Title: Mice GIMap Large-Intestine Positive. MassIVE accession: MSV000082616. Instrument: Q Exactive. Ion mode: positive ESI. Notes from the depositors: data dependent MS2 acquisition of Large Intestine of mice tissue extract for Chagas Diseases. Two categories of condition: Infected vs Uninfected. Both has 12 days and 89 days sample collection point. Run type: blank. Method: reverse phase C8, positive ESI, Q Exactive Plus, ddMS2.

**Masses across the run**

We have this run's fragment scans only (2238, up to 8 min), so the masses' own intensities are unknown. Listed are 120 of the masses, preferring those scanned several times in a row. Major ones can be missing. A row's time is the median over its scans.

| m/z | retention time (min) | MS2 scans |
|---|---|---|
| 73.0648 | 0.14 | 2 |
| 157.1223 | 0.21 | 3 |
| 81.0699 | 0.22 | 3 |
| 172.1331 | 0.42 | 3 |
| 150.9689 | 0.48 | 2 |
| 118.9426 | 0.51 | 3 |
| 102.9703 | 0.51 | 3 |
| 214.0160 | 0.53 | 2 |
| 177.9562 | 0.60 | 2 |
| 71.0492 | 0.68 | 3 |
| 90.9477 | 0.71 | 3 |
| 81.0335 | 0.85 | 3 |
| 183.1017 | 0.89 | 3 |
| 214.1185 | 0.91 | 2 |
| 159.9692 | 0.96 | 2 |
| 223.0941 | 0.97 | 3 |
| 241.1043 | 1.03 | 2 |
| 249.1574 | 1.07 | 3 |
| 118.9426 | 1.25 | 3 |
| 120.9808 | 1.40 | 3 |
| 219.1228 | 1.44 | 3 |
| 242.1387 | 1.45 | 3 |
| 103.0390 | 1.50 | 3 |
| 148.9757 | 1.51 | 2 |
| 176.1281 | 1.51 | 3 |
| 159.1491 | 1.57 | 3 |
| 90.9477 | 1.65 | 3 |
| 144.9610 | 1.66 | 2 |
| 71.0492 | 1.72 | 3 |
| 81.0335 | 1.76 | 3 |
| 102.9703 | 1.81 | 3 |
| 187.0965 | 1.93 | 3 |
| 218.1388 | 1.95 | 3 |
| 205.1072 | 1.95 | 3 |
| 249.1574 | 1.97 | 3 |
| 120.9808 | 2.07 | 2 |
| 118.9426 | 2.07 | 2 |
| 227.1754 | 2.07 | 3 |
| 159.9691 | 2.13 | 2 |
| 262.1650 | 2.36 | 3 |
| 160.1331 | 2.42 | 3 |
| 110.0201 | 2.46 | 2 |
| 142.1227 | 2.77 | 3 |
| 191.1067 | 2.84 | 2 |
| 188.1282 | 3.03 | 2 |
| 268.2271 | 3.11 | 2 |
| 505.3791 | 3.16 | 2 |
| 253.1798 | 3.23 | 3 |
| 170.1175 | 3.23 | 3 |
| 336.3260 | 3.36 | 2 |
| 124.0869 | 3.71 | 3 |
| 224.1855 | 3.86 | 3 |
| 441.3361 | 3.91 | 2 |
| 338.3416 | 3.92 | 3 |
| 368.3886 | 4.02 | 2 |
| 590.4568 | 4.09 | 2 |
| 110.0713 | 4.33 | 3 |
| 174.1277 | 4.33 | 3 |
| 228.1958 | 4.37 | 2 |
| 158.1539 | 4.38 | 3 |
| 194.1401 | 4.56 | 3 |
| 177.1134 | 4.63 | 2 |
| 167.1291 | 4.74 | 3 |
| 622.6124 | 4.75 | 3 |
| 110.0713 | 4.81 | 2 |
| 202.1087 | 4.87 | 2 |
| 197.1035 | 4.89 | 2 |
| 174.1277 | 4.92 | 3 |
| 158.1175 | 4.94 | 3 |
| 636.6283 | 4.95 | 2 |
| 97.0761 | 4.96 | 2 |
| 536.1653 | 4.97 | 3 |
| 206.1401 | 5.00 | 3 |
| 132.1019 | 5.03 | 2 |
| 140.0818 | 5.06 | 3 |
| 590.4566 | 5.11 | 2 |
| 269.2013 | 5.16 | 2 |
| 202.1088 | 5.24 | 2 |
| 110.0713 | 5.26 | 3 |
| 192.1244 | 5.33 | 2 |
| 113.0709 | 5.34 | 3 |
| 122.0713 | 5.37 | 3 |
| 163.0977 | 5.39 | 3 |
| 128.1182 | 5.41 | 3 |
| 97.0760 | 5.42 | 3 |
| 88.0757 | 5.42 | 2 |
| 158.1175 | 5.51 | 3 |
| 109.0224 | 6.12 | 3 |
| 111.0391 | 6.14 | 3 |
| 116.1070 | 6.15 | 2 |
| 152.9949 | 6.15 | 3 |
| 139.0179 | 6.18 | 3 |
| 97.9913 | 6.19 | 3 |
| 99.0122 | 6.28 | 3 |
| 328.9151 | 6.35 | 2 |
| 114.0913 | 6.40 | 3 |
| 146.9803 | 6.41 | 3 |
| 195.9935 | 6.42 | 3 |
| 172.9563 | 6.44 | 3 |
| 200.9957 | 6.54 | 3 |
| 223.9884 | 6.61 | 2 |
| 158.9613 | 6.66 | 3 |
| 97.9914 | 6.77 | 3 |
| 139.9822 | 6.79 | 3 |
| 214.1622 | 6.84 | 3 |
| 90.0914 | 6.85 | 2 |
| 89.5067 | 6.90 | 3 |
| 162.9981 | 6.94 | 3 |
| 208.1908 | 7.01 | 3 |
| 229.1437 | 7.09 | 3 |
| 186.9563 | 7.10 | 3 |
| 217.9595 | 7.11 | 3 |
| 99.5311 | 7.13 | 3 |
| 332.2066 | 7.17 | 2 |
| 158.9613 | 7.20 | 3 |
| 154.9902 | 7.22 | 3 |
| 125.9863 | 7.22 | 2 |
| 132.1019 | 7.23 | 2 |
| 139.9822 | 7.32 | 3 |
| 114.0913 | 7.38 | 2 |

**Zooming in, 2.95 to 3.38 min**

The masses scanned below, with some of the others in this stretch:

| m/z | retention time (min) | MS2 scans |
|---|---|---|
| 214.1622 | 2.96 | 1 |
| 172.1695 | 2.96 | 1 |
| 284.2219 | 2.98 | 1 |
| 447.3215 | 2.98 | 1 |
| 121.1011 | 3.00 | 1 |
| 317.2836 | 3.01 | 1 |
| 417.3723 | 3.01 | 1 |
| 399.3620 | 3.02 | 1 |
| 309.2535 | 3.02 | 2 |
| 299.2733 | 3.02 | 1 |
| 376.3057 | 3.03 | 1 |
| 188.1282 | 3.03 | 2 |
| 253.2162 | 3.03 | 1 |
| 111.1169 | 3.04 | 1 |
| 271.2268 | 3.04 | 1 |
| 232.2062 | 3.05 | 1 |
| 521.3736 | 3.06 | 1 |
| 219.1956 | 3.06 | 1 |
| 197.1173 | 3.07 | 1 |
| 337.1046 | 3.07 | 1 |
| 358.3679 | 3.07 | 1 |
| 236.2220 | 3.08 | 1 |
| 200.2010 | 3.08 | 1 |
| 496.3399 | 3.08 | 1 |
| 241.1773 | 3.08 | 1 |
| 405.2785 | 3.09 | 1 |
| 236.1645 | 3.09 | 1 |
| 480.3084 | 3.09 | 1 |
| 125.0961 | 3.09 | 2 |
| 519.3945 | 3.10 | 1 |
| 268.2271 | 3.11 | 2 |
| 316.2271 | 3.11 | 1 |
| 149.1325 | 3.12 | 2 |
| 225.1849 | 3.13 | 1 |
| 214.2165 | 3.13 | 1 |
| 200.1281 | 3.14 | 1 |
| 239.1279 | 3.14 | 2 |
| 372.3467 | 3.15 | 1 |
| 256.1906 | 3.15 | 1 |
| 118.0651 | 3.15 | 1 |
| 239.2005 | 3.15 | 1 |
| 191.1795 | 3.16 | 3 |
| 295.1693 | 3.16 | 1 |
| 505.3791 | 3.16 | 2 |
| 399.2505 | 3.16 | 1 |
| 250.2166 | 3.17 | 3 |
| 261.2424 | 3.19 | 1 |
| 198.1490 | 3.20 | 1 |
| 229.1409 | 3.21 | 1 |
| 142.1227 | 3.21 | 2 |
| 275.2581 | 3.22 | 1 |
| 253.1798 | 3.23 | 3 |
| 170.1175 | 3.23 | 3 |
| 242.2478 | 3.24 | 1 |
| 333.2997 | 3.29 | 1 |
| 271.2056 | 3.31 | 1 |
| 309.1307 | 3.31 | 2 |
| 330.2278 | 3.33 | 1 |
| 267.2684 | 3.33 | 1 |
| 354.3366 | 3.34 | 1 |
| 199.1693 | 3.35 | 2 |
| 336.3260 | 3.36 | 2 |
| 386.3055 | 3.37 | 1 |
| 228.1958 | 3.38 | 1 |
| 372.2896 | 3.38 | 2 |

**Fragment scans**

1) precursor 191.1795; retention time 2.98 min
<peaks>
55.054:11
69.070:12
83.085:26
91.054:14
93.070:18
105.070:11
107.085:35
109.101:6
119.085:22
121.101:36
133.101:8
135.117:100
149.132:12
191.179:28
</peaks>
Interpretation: The ion is C14H23+. May be an in-source fragment. Estimated probability 1.00.
Fragment ions: 55.054 C4H7+; 69.070 C5H9+; 83.085 C6H11+; 91.054 C7H7+; 93.070 C7H9+ (C7H14 lost); 105.070 C8H9+ (C6H14 lost); 107.085 C8H11+ (C6H12 lost); 109.101 C8H13+ (C6H10 lost); 119.085 C9H11+ (C5H12 lost); 121.101 C9H13+ (C5H10 lost); 133.101 C10H13+ (C4H10 lost); 135.117 C10H15+ (C4H8 lost); 149.132 C11H17+ (C3H6 lost); 191.179 C14H23+ (precursor)

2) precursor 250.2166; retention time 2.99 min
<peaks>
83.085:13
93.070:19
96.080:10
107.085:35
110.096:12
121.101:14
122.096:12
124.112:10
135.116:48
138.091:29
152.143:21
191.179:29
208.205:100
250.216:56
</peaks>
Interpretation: The ion is C16H28NO+. Estimated probability 0.99.
Fragment ions: 83.085 C6H11+; 93.070 C7H9+; 96.080 C6H10N+; 107.085 C8H11+; 110.096 C7H12N+; 121.101 C9H13+; 122.096 C8H12N+; 124.112 C8H14N+; 135.116 C10H15+; 138.091 C8H12NO+; 152.143 C10H18N+ (C6H10O lost); 191.179 C14H23+ (C2H5NO lost); 208.205 C14H26N+ (C2H2O lost); 250.216 C16H28NO+ (precursor)

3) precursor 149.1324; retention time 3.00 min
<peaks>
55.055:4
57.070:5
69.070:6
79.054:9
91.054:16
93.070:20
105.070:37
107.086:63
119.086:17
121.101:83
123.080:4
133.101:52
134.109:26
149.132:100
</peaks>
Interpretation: The ion is C11H17+. Estimated probability 1.00.
Fragment ions: 55.055 C4H7+ (C7H10 lost); 57.070 C4H9+ (C7H8 lost); 69.070 C5H9+ (C6H8 lost); 79.054 C6H7+ (C5H10 lost); 91.054 C7H7+ (C4H10 lost); 93.070 C7H9+ (C4H8 lost); 105.070 C8H9+ (C3H8 lost); 107.086 C8H11+ (C3H6 lost); 119.086 C9H11+ (C2H6 lost); 121.101 C9H13+ (C2H4 lost); 133.101 C10H13+ (CH4 lost); 134.109 C10H14+•; 149.132 C11H17+ (precursor)

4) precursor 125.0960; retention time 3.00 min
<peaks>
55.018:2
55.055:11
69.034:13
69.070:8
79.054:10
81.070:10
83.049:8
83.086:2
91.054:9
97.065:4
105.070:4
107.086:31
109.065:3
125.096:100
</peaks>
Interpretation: The ion is C8H13O+. Estimated probability 0.99.
Fragment ions: 55.018 C3H3O+ (C5H10 lost); 55.055 C4H7+ (C4H6O lost); 69.034 C4H5O+ (C4H8 lost); 69.070 C5H9+ (C3H4O lost); 79.054 C6H7+ (C2H6O lost); 81.070 C6H9+ (C2H4O lost); 83.049 C5H7O+ (C3H6 lost); 83.086 C6H11+ (C2H2O lost); 91.054 C7H7+; 97.065 C6H9O+ (C2H4 lost); 107.086 C8H11+ (H2O lost); 109.065 C7H9O+ (CH4 lost); 125.096 C8H13O+ (precursor)

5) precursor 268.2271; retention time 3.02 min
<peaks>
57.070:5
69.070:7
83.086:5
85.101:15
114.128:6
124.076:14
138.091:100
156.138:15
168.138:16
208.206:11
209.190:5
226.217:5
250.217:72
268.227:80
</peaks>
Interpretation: The ion is C16H30NO2+. Estimated probability 0.99.
Fragment ions: 57.070 C4H9+; 69.070 C5H9+; 83.086 C6H11+; 85.101 C6H13+; 114.128 C7H16N+; 124.076 C7H10NO+; 138.091 C8H12NO+; 156.138 C9H18NO+; 168.138 C10H18NO+; 208.206 C14H26N+ (C2H4O2 lost); 209.190 C14H25O+ (C2H5NO lost); 226.217 C14H28NO+ (C2H2O lost); 250.217 C16H28NO+ (H2O lost); 268.227 C16H30NO2+ (precursor)

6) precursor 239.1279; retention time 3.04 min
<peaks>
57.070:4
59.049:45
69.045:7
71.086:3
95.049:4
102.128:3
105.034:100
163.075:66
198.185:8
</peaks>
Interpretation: Likely formula C13H18O4 ([M+H]+, ion C13H19O4+). Estimated probability 0.95.
Ranked candidates for C13H18O4 [M+H]+: 2-[2-(2-methoxyethoxy)ethoxy]-1-phenylethanone, COCCOCCOCC(=O)c1ccccc1, p=0.14; 1-(2-hydroxypropoxy)propan-2-yl benzoate, CC(O)COCC(C)OC(=O)c1ccccc1, p=0.09; other, p=0.77
Fragment ions: 57.070 C4H9+; 59.049 C3H7O+; 105.034 C7H5O+; 163.075 C10H11O2+ (C3H8O2 lost)

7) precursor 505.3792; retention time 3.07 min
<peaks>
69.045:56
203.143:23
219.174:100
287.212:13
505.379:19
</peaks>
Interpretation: The ion is C33H49N2O2+. Estimated probability 0.98.
Fragment ions: 69.045 C3H5N2+; 203.143 C14H19O+; 219.174 C15H23O+; 287.212 C18H27N2O+; 505.379 C33H49N2O2+ (precursor)

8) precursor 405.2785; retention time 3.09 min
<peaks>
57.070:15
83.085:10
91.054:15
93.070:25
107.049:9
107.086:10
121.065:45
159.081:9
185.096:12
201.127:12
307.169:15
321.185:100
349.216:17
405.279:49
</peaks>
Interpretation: Best ion formula, uncertain: C28H37O2+. Estimated probability 0.54.
Fragment ions: 57.070 C4H9+; 83.085 C6H11+; 91.054 C7H7+; 93.070 C7H9+; 107.049 C7H7O+; 107.086 C8H11+; 121.065 C8H9O+; 159.081 C11H11O+; 185.096 C13H13O+; 201.127 C14H17O+; 307.169 C21H23O2+ (C7H14 lost); 321.185 C22H25O2+ (C6H12 lost); 349.216 C24H29O2+ (C4H8 lost); 405.279 C28H37O2+ (precursor)

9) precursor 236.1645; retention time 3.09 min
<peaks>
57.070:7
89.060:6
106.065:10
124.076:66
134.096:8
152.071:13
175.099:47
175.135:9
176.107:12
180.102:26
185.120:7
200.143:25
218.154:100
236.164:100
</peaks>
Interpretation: Likely formula C14H21NO2 ([M+H]+, ion C14H22NO2+). Estimated probability 0.98.
Fragment ions: 57.070 C4H9+; 106.065 C7H8N+; 124.076 C7H10NO+; 134.096 C9H12N+; 152.071 C8H10NO2+ (C6H12 lost); 175.099 C11H13NO+•; 176.107 C11H14NO+ (C3H8O lost); 180.102 C10H14NO2+ (C4H8 lost); 200.143 C14H18N+ (2 H2O lost); 218.154 C14H20NO+ (H2O lost); 236.164 C14H22NO2+ (precursor)

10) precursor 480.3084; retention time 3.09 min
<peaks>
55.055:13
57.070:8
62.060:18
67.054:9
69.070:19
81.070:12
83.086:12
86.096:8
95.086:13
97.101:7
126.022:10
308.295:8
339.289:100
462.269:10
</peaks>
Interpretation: LPE 18:1, C23H46NO7P, [M+H]+; lysophosphatidylethanolamine by its class-specific fragments.
Fragment ions: 55.055 C4H7+; 57.070 C4H9+; 62.060 C2H8NO+; 67.054 C5H7+; 69.070 C5H9+; 81.070 C6H9+; 83.086 C6H11+; 95.086 C7H11+; 97.101 C7H13+; 308.295 C20H38NO+; 339.289 C21H39O3+

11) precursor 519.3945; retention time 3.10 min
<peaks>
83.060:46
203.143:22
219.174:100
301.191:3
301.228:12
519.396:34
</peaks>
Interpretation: The ion is C34H51N2O2+. Estimated probability 0.93.
Fragment ions: 83.060 C4H7N2+; 203.143 C14H19O+; 219.174 C15H23O+; 301.228 C19H29N2O+; 519.396 C34H51N2O2+ (precursor)

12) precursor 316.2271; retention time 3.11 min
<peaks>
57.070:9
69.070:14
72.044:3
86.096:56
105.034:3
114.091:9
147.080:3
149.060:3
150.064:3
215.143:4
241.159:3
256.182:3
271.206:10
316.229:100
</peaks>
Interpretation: Best ion formula, uncertain: C20H30NO2+. Estimated probability 0.88.
Fragment ions: 57.070 C4H9+; 69.070 C5H9+; 72.044 C3H6NO+; 86.096 C5H12N+; 105.034 C7H5O+; 114.091 C6H12NO+; 147.080 C10H11O+; 149.060 C9H9O2+; 215.143 C15H19O+; 241.159 C17H21O+ (C3H9NO lost); 271.206 C19H27O+ (CH3NO lost); 316.229 C20H30NO2+ (precursor)

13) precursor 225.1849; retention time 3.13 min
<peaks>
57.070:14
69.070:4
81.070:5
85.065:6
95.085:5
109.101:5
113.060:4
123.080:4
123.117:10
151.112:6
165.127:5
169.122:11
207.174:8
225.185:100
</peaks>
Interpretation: The ion is C14H25O2+. Estimated probability 0.95.
Fragment ions: 57.070 C4H9+; 69.070 C5H9+; 81.070 C6H9+; 85.065 C5H9O+; 95.085 C7H11+; 109.101 C8H13+; 113.060 C6H9O2+; 123.080 C8H11O+; 123.117 C9H15+; 151.112 C10H15O+ (C4H10O lost); 165.127 C11H17O+ (C3H8O lost); 169.122 C10H17O2+ (C4H8 lost); 207.174 C14H23O+ (H2O lost); 225.185 C14H25O2+ (precursor)

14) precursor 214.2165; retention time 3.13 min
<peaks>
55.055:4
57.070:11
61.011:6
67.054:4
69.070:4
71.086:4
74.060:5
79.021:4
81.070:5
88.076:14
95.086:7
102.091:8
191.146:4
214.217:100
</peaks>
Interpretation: The ion is C13H28NO+. Estimated probability 1.00.
Fragment ions: 55.055 C4H7+; 57.070 C4H9+; 67.054 C5H7+; 69.070 C5H9+; 71.086 C5H11+; 74.060 C3H8NO+; 81.070 C6H9+; 88.076 C4H10NO+; 95.086 C7H11+; 102.091 C5H12NO+; 214.217 C13H28NO+ (precursor)

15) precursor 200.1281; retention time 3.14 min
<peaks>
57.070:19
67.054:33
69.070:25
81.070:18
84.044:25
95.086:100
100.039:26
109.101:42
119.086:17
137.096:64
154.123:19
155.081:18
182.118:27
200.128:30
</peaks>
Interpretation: The ion is C10H18NO3+. Estimated probability 0.99.
Fragment ions: 57.070 C4H9+; 67.054 C5H7+; 69.070 C5H9+; 81.070 C6H9+; 84.044 C4H6NO+; 95.086 C7H11+; 100.039 C4H6NO2+; 109.101 C8H13+ (C2H5NO3 lost); 119.086 C9H11+; 137.096 C9H13O+ (CH5NO2 lost); 154.123 C9H16NO+ (CH2O2 lost); 182.118 C10H16NO2+ (H2O lost); 200.128 C10H18NO3+ (precursor)

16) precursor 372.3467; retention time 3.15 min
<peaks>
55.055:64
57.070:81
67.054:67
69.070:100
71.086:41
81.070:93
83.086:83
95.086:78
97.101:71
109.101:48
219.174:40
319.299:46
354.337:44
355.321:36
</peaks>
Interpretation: The ion is C22H46NO3+. Estimated probability 0.99.
Fragment ions: 55.055 C4H7+; 57.070 C4H9+; 67.054 C5H7+; 69.070 C5H9+; 71.086 C5H11+; 81.070 C6H9+; 83.086 C6H11+; 95.086 C7H11+; 97.101 C7H13+; 109.101 C8H13+; 319.299 C22H39O+ (2 H2O + NH3 lost); 354.337 C22H44NO2+ (H2O lost); 355.321 C22H43O3+ (NH3 lost)

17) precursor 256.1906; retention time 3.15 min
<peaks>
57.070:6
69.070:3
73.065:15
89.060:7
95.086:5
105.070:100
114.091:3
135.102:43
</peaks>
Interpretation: Likely formula C14H22O3 ([M+NH4]+, ion C14H26NO3+). Estimated probability 0.89.
Ranked candidates for C14H22O3 [M+NH4]+: CCOCCOCCOC(C)c1ccccc1 (in silico), p=0.15; other, p=0.85
Fragment ions: 57.070 C4H9+; 73.065 C4H9O+; 95.086 C7H11+; 105.070 C8H9+; 135.102 C6H15O3+

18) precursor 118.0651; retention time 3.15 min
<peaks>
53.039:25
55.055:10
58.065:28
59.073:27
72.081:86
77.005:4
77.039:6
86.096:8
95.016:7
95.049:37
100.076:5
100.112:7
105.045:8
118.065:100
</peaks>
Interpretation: The ion is C8H8N+.

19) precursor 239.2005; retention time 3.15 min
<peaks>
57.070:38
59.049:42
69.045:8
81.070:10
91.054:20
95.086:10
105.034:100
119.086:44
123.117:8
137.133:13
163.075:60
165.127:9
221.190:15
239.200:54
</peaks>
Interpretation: Likely formula C15H26O2 ([M+H]+, ion C15H27O2+). Estimated probability 0.84.
Fragment ions: 57.070 C4H9+; 59.049 C3H7O+; 81.070 C6H9+; 91.054 C7H7+; 95.086 C7H11+; 119.086 C9H11+; 123.117 C9H15+; 137.133 C10H17+; 165.127 C11H17O+ (C4H10O lost); 221.190 C15H25O+ (H2O lost); 239.200 C15H27O2+ (precursor)

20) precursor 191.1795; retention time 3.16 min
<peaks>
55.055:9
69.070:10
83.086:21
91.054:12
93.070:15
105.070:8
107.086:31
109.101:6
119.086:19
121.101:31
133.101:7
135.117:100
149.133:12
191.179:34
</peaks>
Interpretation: The ion is C14H23+. Estimated probability 1.00.
Fragment ions: 55.055 C4H7+; 69.070 C5H9+; 83.086 C6H11+; 91.054 C7H7+; 93.070 C7H9+ (C7H14 lost); 105.070 C8H9+ (C6H14 lost); 107.086 C8H11+ (C6H12 lost); 109.101 C8H13+ (C6H10 lost); 119.086 C9H11+ (C5H12 lost); 121.101 C9H13+ (C5H10 lost); 133.101 C10H13+ (C4H10 lost); 135.117 C10H15+ (C4H8 lost); 149.133 C11H17+ (C3H6 lost); 191.179 C14H23+ (precursor)

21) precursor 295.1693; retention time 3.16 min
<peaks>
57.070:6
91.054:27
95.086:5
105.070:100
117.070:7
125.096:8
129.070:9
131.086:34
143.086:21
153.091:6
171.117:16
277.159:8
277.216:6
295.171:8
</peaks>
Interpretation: The ion is C20H23O2+. Estimated probability 1.00.
Fragment ions: 57.070 C4H9+; 91.054 C7H7+; 95.086 C7H11+; 105.070 C8H9+; 117.070 C9H9+; 125.096 C8H13O+; 129.070 C10H9+; 131.086 C10H11+; 143.086 C11H11+; 153.091 C9H13O2+; 171.117 C13H15+; 277.159 C20H21O+ (H2O lost); 295.171 C20H23O2+ (precursor)

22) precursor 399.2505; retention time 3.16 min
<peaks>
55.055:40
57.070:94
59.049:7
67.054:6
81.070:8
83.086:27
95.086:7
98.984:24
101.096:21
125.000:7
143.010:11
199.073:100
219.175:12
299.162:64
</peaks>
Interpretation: [M+H]+, C18H39O7P, CCCCOCCOP(=O)(OCCOCCCC)OCCOCCCC, Tri(butoxyethyl)phosphate [level 2].
Fragment ions: 55.055 C4H7+; 57.070 C4H9+; 59.049 C3H7O+; 83.086 C6H11+; 98.984 H4O4P+; 101.096 C6H13O+; 125.000 C2H6O4P+; 143.010 C2H8O5P+; 199.073 C6H16O5P+; 299.162 C12H28O6P+

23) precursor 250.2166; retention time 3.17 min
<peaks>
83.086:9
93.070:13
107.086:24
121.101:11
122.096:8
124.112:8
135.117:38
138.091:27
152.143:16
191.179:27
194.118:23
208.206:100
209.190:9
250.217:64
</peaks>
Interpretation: The ion is C16H28NO+. Estimated probability 0.99.
Fragment ions: 83.086 C6H11+; 93.070 C7H9+; 107.086 C8H11+; 121.101 C9H13+; 122.096 C8H12N+; 124.112 C8H14N+; 135.117 C10H15+; 138.091 C8H12NO+; 152.143 C10H18N+ (C6H10O lost); 191.179 C14H23+ (C2H5NO lost); 208.206 C14H26N+ (C2H2O lost); 209.190 C14H25O+ (C2H3N lost); 250.217 C16H28NO+ (precursor)

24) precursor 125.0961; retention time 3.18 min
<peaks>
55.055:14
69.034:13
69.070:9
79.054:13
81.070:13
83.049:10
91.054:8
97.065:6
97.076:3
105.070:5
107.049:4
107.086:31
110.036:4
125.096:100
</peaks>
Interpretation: The ion is C8H13O+. Estimated probability 0.99.
Fragment ions: 55.055 C4H7+ (C4H6O lost); 69.034 C4H5O+ (C4H8 lost); 69.070 C5H9+ (C3H4O lost); 79.054 C6H7+ (C2H6O lost); 81.070 C6H9+ (C2H4O lost); 83.049 C5H7O+ (C3H6 lost); 91.054 C7H7+; 97.065 C6H9O+ (C2H4 lost); 107.086 C8H11+ (H2O lost); 125.096 C8H13O+ (precursor)

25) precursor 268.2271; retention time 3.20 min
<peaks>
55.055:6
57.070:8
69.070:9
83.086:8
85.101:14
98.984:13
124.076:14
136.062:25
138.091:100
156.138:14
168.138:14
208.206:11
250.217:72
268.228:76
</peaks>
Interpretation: The ion is C16H30NO2+. Estimated probability 0.99.
Fragment ions: 55.055 C4H7+; 57.070 C4H9+; 69.070 C5H9+; 83.086 C6H11+; 85.101 C6H13+; 124.076 C7H10NO+; 138.091 C8H12NO+; 156.138 C9H18NO+; 168.138 C10H18NO+; 208.206 C14H26N+ (C2H4O2 lost); 250.217 C16H28NO+ (H2O lost); 268.228 C16H30NO2+ (precursor)

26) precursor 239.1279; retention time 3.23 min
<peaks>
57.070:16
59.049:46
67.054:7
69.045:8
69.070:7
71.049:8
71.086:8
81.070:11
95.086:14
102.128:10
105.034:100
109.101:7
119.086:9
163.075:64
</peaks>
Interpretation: Likely formula C13H18O4 ([M+H]+, ion C13H19O4+). Estimated probability 0.91. Class: Benzene and substituted derivatives.
Fragment ions: 57.070 C4H9+; 59.049 C3H7O+; 67.054 C5H7+; 69.070 C5H9+; 71.049 C4H7O+; 71.086 C5H11+; 81.070 C6H9+; 95.086 C7H11+; 105.034 C7H5O+; 109.101 C8H13+; 119.086 C9H11+; 163.075 C10H11O2+ (C3H8O2 lost)

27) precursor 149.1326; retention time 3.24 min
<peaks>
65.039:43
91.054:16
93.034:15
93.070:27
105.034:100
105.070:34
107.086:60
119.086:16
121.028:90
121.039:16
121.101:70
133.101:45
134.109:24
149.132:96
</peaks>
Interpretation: The ion is C11H17+. Estimated probability 0.98.
Fragment ions: 65.039 C5H5+ (C6H12 lost); 91.054 C7H7+ (C4H10 lost); 93.070 C7H9+ (C4H8 lost); 105.070 C8H9+ (C3H8 lost); 107.086 C8H11+ (C3H6 lost); 119.086 C9H11+ (C2H6 lost); 121.101 C9H13+ (C2H4 lost); 133.101 C10H13+ (CH4 lost); 134.109 C10H14+•; 149.132 C11H17+ (precursor)

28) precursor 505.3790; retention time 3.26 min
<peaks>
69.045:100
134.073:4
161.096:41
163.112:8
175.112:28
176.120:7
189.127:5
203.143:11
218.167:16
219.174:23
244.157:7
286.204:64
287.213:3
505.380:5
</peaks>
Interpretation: The ion is C33H49N2O2+. This scan alone may not settle the call. Estimated probability 0.93.
Fragment ions: 69.045 C3H5N2+; 161.096 C11H13O+; 163.112 C11H15O+; 175.112 C12H15O+; 189.127 C13H17O+; 203.143 C14H19O+; 218.167 C15H22O+•; 219.174 C15H23O+; 286.204 C18H26N2O+•; 505.380 C33H49N2O2+ (precursor)

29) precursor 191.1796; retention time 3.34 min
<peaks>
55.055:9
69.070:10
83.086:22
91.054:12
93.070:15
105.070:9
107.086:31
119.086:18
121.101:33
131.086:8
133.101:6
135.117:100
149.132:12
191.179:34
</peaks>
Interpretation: The ion is C14H23+. Estimated probability 1.00.
Fragment ions: 55.055 C4H7+; 69.070 C5H9+; 83.086 C6H11+; 91.054 C7H7+; 93.070 C7H9+ (C7H14 lost); 105.070 C8H9+ (C6H14 lost); 107.086 C8H11+ (C6H12 lost); 119.086 C9H11+ (C5H12 lost); 121.101 C9H13+ (C5H10 lost); 133.101 C10H13+ (C4H10 lost); 135.117 C10H15+ (C4H8 lost); 149.132 C11H17+ (C3H6 lost); 191.179 C14H23+ (precursor)

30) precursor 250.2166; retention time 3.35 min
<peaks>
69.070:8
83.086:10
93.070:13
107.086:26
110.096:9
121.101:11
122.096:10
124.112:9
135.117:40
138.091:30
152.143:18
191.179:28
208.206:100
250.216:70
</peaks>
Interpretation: The ion is C16H28NO+. Estimated probability 0.99.
Fragment ions: 69.070 C5H9+; 83.086 C6H11+; 93.070 C7H9+; 107.086 C8H11+; 110.096 C7H12N+; 121.101 C9H13+; 122.096 C8H12N+; 124.112 C8H14N+; 135.117 C10H15+; 138.091 C8H12NO+; 152.143 C10H18N+ (C6H10O lost); 191.179 C14H23+ (C2H5NO lost); 208.206 C14H26N+ (C2H2O lost); 250.216 C16H28NO+ (precursor)

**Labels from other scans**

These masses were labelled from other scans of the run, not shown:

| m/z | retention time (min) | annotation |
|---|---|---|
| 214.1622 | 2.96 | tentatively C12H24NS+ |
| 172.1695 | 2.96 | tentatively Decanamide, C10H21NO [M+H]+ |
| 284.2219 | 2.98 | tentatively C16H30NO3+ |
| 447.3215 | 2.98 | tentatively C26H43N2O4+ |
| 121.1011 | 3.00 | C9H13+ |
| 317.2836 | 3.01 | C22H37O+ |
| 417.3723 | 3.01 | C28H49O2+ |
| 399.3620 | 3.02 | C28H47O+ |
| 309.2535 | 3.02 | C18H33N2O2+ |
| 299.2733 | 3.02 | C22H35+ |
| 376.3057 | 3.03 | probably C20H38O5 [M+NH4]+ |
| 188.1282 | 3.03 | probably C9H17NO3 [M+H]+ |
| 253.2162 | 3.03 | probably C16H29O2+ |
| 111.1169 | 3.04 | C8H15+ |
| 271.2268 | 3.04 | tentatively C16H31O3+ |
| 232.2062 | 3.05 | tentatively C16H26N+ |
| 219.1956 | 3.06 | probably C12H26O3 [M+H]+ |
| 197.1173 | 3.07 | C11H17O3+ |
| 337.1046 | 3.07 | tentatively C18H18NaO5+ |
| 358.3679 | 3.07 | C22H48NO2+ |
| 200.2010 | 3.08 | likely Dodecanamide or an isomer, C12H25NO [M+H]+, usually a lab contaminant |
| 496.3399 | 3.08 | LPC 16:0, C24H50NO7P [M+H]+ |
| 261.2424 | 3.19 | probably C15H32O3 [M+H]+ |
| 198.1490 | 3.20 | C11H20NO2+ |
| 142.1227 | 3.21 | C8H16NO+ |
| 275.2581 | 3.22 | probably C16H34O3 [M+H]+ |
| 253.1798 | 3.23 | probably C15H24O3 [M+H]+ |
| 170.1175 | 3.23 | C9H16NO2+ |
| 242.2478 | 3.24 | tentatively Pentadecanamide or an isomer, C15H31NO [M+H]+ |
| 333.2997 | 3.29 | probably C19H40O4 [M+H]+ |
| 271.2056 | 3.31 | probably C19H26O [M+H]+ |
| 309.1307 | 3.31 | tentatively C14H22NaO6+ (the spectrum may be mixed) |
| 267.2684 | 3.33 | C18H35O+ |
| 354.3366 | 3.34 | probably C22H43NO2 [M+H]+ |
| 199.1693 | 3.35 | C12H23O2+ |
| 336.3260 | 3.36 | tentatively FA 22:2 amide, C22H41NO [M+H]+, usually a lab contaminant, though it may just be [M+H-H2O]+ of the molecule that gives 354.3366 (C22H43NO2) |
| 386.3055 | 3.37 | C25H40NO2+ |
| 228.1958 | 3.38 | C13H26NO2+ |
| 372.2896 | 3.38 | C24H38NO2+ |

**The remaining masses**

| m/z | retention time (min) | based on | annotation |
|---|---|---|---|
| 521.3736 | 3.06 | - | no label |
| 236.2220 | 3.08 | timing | probably [M+NH4]+ of the molecule that gives 219.1956 (C12H26O3) |
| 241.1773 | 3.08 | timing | probably [M+Na]+ of the molecule that gives 219.1956 (C12H26O3) |
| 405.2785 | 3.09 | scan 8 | tentatively C28H37O2+ |
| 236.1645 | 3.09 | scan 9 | probably C14H21NO2 [M+H]+ |
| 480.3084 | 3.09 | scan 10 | LPE 18:1, C23H46NO7P [M+H]+ |
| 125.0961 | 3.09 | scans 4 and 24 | C8H13O+ |
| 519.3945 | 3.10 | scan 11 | C34H51N2O2+ |
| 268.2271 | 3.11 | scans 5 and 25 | C16H30NO2+ |
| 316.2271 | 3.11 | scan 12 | tentatively C20H30NO2+ |
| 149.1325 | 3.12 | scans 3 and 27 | C11H17+ |
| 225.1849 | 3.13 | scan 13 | C14H25O2+ |
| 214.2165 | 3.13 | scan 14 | C13H28NO+ |
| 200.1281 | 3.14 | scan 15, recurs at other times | C10H18NO3+ (perhaps background, or a peak's tail) |
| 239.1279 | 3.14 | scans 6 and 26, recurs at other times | probably C13H18O4 [M+H]+ (perhaps background, or a peak's tail) |
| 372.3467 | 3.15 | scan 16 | C22H46NO3+ |
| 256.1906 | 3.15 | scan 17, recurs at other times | probably C14H22O3 [M+NH4]+ (perhaps background, or a peak's tail) |
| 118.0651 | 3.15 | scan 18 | probably C8H8N+ |
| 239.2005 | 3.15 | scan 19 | probably C15H26O2 [M+H]+ |
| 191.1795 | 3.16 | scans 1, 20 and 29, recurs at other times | C14H23+ (perhaps background, or a peak's tail) |
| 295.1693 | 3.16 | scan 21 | C20H23O2+ |
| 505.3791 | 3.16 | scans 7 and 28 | C33H49N2O2+ |
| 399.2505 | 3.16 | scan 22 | putatively Tri(butoxyethyl)phosphate, C18H39O7P [M+H]+, usually a lab contaminant |
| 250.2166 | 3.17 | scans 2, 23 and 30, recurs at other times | C16H28NO+ (perhaps background, or a peak's tail) |
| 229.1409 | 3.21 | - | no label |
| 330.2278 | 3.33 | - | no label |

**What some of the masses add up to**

- At 3.06 min, 3 masses probably come from one molecule, C12H26O3: 219.1956 [M+H]+, 241.1773 [M+Na]+ and 236.2220 [M+NH4]+.